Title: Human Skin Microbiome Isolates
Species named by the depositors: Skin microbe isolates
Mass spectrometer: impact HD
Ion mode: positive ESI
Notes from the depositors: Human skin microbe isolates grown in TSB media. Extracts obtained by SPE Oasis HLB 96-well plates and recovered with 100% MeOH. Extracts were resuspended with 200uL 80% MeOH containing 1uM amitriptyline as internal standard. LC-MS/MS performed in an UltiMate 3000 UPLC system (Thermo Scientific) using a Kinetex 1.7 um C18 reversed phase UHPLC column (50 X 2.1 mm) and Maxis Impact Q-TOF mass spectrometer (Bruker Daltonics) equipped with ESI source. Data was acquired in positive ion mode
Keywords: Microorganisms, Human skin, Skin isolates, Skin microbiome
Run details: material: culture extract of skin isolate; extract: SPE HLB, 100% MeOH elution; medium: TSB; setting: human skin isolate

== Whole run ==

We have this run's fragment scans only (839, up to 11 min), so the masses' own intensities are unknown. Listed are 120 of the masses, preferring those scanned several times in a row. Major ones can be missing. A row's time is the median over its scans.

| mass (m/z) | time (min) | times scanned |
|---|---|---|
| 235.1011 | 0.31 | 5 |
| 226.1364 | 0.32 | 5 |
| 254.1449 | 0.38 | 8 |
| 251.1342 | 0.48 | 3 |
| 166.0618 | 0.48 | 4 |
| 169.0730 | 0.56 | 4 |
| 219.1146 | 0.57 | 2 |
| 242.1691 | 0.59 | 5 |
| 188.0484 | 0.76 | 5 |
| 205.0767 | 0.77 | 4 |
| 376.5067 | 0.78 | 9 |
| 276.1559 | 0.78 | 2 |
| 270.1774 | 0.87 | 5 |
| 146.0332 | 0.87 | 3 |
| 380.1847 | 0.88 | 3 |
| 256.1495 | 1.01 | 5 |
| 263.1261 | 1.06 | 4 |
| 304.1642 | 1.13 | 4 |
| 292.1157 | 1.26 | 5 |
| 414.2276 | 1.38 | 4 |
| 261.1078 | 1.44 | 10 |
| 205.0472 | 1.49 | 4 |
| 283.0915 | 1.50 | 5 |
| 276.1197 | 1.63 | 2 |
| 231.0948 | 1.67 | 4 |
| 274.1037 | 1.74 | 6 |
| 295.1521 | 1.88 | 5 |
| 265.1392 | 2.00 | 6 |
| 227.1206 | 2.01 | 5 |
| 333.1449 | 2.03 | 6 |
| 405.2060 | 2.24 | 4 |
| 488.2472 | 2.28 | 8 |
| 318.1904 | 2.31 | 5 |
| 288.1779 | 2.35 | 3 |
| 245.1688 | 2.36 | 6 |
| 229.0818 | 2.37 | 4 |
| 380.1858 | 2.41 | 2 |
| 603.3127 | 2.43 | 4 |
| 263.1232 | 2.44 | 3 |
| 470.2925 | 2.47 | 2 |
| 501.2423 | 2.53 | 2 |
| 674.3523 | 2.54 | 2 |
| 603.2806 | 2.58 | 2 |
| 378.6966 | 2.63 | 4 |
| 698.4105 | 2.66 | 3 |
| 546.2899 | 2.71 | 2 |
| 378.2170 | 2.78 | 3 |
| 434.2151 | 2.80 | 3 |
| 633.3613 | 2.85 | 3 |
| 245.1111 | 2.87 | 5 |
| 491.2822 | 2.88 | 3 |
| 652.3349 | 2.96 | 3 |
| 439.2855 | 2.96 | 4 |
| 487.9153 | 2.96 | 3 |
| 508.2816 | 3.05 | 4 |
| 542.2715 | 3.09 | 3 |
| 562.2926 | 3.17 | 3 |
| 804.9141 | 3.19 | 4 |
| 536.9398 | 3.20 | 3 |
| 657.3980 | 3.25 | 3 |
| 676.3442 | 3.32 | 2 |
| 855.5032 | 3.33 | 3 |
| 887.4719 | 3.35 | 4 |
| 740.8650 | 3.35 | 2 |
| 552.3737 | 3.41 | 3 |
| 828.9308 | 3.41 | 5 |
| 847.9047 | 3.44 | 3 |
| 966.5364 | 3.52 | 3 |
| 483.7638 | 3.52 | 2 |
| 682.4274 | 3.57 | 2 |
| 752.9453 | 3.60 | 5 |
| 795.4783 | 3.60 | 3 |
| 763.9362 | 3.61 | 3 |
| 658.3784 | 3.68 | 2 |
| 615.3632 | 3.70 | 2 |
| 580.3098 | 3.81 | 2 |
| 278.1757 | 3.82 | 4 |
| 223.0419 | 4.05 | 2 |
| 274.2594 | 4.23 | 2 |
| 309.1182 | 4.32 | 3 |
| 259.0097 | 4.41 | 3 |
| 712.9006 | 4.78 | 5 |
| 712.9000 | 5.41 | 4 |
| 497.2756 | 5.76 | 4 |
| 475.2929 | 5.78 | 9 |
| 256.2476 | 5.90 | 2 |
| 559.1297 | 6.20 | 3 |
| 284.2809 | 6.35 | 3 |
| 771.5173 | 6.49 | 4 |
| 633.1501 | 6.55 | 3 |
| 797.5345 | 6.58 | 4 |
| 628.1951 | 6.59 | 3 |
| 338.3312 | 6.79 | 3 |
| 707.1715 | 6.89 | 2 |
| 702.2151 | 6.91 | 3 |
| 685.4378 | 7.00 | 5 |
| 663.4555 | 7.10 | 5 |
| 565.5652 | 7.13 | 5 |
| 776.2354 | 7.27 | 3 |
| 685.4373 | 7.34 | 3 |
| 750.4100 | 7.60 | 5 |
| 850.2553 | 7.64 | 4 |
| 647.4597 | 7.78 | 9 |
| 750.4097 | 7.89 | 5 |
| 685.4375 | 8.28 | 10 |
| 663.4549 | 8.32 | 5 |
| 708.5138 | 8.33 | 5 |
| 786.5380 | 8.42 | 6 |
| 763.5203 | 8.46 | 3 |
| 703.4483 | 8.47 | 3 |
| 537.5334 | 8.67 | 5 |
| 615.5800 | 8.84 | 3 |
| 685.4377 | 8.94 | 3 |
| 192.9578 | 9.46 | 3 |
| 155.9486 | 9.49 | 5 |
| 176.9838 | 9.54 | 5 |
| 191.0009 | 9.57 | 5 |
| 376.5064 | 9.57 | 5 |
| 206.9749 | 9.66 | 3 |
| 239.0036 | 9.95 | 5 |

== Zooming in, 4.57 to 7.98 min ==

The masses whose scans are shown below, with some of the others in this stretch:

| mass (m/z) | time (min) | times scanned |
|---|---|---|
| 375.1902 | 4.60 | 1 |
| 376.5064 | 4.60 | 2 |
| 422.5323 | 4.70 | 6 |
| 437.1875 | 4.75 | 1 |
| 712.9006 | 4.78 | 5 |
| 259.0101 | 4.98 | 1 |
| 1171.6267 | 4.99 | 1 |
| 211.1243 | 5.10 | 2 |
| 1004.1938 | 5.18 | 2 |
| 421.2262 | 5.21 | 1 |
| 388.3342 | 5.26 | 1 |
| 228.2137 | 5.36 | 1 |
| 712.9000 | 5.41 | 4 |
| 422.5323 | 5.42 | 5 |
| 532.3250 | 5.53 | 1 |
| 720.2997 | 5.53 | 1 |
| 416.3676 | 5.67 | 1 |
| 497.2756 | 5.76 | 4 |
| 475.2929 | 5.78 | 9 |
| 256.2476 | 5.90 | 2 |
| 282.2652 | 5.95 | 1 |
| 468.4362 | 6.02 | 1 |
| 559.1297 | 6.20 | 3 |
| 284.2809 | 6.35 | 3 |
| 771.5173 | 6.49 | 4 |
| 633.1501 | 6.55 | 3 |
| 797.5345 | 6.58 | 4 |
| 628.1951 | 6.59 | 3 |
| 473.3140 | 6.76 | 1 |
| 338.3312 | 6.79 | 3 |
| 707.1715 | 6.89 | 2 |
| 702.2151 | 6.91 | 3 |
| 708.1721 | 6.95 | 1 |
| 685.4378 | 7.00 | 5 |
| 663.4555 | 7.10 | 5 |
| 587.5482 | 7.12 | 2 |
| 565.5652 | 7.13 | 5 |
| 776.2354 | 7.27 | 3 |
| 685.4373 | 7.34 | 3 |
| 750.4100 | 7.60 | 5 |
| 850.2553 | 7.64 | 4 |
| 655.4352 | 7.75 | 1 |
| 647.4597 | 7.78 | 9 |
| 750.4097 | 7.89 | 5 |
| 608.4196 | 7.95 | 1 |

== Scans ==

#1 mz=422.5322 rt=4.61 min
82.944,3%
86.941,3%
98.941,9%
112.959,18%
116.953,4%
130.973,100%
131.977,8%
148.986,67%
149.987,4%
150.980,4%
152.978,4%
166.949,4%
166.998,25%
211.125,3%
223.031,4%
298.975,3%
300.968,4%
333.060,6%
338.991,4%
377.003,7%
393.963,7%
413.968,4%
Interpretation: Reads as inorganic or metal-containing ion.

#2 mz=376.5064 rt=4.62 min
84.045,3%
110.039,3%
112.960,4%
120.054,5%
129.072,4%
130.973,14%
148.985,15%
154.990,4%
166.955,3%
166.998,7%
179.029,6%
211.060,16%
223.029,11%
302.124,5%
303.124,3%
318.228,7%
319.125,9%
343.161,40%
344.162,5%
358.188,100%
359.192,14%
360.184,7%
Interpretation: Reads as inorganic or metal-containing ion. This scan alone may not settle the call.

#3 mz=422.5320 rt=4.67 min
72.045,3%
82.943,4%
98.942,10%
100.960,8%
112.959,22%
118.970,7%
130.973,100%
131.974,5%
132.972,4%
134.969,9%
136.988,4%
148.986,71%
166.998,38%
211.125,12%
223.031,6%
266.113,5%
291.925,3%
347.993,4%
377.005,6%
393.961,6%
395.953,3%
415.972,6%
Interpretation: Reads as inorganic or metal-containing ion.

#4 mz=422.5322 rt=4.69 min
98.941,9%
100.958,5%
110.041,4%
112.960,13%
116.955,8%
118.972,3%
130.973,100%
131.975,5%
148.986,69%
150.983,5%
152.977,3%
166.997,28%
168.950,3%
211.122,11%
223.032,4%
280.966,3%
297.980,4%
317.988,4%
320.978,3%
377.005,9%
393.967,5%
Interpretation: Reads as inorganic or metal-containing ion.

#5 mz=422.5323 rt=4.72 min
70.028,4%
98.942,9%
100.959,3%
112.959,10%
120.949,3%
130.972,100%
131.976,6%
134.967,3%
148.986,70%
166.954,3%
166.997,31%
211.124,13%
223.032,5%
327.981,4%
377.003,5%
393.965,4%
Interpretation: Reads as inorganic or metal-containing ion.

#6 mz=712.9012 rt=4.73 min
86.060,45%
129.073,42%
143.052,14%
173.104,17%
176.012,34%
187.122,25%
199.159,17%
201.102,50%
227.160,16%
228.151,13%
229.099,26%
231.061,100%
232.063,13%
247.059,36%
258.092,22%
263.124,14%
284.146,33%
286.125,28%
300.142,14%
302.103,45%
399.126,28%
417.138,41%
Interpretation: By mass alone: 86.060 C4H8NO+. Formula: undetermined. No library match.

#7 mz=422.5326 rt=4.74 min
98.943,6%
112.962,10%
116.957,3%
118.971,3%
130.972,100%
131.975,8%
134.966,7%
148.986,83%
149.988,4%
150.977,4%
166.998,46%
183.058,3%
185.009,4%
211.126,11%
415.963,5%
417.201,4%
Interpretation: Reads as inorganic or metal-containing ion.

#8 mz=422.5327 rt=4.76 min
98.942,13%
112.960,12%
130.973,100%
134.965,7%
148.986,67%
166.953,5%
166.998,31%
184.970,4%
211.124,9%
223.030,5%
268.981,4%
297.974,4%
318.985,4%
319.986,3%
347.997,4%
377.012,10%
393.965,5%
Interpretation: Reads as inorganic or metal-containing ion.

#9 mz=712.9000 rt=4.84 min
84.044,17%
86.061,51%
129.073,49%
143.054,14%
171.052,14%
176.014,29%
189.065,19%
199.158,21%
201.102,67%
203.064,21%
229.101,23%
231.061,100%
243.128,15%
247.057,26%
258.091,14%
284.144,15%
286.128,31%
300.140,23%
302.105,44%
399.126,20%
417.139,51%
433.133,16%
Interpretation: By mass alone: 84.044 C4H6NO+. Formula: undetermined. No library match.

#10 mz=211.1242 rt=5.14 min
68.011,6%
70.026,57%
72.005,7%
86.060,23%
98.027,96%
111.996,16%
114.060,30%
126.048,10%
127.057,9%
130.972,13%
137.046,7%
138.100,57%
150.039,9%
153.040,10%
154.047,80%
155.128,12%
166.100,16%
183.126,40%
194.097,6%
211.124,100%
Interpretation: Formula: undetermined. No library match.

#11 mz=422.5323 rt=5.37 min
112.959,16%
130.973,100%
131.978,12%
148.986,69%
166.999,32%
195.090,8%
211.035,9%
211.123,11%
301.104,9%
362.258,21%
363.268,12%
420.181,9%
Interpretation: Reads as inorganic or metal-containing ion. This scan alone may not settle the call.

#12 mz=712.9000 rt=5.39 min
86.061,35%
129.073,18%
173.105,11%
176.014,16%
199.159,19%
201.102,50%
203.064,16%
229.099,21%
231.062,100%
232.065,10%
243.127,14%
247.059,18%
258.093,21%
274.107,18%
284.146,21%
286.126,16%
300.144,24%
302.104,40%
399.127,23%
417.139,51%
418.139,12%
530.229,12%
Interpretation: Formula: undetermined. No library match.

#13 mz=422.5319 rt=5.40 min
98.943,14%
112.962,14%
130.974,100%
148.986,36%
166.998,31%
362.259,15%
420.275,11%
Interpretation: Reads as inorganic or metal-containing ion. This scan alone may not settle the call.

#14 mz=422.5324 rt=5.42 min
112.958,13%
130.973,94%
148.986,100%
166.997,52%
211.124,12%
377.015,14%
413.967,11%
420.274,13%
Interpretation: Reads as inorganic or metal-containing ion.

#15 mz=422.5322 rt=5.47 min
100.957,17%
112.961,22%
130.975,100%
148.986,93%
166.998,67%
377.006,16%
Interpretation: Reads as inorganic or metal-containing ion.

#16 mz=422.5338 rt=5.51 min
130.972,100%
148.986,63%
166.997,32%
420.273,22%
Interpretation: Reads as inorganic or metal-containing ion.

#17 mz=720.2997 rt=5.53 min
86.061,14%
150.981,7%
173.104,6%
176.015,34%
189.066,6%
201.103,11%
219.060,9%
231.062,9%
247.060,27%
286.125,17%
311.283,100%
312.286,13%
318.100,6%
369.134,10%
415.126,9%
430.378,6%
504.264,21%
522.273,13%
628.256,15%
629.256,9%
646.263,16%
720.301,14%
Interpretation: By mass alone: 173.104 C6H13N4O2+. Formula: undetermined. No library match.

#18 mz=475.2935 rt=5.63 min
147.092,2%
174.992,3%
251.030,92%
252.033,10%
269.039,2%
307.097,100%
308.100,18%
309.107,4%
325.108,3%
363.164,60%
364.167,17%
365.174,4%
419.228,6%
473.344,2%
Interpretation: Ion formula probably C26H35N8O+. This ion alone may not settle the call. Some main peaks are unassigned, so the spectrum may be mixed.

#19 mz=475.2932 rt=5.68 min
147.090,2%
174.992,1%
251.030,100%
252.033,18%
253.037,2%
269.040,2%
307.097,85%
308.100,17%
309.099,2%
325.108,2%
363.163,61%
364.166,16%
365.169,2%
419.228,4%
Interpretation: Ion formula probably C26H35N8O+. This ion alone may not settle the call. Some main peaks are unassigned, so the spectrum may be mixed.

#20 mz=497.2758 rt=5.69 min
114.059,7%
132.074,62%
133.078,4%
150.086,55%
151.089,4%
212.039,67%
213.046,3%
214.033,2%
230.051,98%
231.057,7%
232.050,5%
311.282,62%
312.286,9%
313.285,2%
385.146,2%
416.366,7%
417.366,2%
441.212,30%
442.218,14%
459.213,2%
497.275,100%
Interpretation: Ion formula probably C26H34N8NaO+. This scan alone may not settle the call.

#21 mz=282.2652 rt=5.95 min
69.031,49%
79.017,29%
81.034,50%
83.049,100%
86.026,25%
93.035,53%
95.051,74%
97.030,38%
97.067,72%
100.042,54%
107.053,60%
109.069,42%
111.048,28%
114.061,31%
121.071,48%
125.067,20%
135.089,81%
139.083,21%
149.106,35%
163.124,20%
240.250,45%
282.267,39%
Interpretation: By mass alone: 81.034 C5H5O+, 79.017 C5H3O+. Formula: undetermined. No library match.

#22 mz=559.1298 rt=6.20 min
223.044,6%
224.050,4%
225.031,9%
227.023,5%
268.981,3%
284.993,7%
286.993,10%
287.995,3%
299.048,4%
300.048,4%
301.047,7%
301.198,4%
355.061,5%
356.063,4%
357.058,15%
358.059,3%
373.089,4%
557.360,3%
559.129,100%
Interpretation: Ion formula probably C26H25ClN6NaO3S+. This scan alone may not settle the call.
Peaks:
300.048 C19H10NOS+
559.129 C26H25ClN6NaO3S+ precursor
Chance of each structure for C26H25ClN6O3S [M+Na]+:
8% N#CCCN(C1CCCC1)S(=O)(=O)c1ccc(Nc2ncc3c(n2)-c2ccc(Cl)cc2NC(=O)C3)cc1
3% [C-]#[N+]CCN(C1CCCC1)S(=O)(=O)c1ccc(Nc2ncc3c(n2)-c2ccc(Cl)cc2NC(=O)C3)cc1
89% none of these

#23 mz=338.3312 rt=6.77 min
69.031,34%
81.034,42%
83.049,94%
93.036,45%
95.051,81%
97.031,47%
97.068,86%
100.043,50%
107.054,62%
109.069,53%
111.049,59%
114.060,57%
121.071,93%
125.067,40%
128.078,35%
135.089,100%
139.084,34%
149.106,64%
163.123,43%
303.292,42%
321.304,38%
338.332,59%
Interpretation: Neutral losses: NH3 to 321.304. By mass alone: 83.049 C5H7O+, 81.034 C5H5O+. Formula: undetermined. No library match.

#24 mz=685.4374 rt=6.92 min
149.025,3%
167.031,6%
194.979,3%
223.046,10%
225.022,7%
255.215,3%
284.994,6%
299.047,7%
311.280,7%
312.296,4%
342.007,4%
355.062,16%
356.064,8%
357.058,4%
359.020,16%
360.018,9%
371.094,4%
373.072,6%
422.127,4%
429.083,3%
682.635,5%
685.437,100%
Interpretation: The ion is C42H63NaO4P+. This ion alone may not settle the call.

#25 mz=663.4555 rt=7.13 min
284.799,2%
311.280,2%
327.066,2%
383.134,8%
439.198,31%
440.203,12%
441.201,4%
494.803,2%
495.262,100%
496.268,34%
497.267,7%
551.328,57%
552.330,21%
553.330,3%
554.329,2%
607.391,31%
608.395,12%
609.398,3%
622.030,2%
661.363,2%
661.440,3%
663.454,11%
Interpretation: The ion is C42H64O4P+. This scan alone may not settle the call.

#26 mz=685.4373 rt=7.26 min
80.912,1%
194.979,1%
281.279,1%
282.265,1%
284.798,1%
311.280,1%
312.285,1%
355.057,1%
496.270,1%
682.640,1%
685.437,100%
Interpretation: Ion formula probably C37H67O7P2+. This scan alone may not settle the call.

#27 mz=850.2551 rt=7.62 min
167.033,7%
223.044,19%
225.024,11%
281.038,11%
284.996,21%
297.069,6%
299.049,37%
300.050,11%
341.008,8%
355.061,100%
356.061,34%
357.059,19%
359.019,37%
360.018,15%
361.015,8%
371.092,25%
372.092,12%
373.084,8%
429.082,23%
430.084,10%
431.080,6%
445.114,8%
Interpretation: Ion formula probably C42H44NO18+. This ion alone may not settle the call.
Peaks:
223.044 C7H11O8+
225.024 C6H9O9+
284.996 C6H7NO12+•
356.061 C14H14NO10+
360.018 C9H12O15+•
371.092 C23H15O5+
372.092 C15H18NO10+
429.082 C21H17O10+
445.114 C22H21O10+

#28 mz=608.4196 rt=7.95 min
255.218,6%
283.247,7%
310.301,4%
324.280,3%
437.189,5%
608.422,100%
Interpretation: Ion formula probably C31H64NO6P2+. This scan alone may not settle the call.

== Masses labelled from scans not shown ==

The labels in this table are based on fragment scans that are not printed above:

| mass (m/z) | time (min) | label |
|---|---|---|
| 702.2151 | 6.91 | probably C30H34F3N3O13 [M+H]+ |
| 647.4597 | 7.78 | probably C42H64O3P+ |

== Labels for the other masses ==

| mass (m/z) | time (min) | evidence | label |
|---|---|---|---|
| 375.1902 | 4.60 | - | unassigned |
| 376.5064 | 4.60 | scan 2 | probably an inorganic or metal-containing ion |
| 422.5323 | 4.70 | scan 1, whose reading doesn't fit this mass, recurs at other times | unassigned (perhaps background, or a peak's tail) |
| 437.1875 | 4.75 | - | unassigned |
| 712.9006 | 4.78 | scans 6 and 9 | unassigned |
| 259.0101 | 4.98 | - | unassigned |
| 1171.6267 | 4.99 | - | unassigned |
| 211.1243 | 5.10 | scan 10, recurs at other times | unassigned (perhaps background, or a peak's tail) |
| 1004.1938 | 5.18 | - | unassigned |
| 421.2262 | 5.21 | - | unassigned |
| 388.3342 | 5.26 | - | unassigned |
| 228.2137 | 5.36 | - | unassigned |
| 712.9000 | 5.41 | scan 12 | unassigned |
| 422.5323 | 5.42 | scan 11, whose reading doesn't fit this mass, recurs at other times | unassigned (perhaps background, or a peak's tail) |
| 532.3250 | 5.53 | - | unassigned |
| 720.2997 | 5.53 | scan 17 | unassigned |
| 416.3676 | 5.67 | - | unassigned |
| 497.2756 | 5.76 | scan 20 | tentatively C26H34N8NaO+ |
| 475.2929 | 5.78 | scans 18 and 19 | tentatively C26H35N8O+ (the spectrum may be mixed) |
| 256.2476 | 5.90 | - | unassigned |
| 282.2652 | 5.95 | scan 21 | unassigned |
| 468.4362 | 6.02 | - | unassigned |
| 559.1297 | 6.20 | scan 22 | tentatively C26H25ClN6NaO3S+ |
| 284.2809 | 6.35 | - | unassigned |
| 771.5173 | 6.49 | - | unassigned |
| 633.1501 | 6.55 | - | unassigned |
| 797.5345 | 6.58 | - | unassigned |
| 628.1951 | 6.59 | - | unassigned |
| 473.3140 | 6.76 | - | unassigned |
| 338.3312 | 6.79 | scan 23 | unassigned |
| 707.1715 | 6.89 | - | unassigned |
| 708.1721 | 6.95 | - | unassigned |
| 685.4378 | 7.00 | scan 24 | probably C42H63NaO4P+ |
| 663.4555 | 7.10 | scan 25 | probably C42H64O4P+ |
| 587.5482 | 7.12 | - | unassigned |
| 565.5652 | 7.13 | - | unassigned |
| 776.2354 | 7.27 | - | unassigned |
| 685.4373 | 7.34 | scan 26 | tentatively C37H67O7P2+ |
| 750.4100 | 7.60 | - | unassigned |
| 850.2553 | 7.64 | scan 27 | tentatively C42H44NO18+ |
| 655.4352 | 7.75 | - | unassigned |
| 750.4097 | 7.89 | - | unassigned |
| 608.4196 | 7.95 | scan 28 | tentatively C31H64NO6P2+ |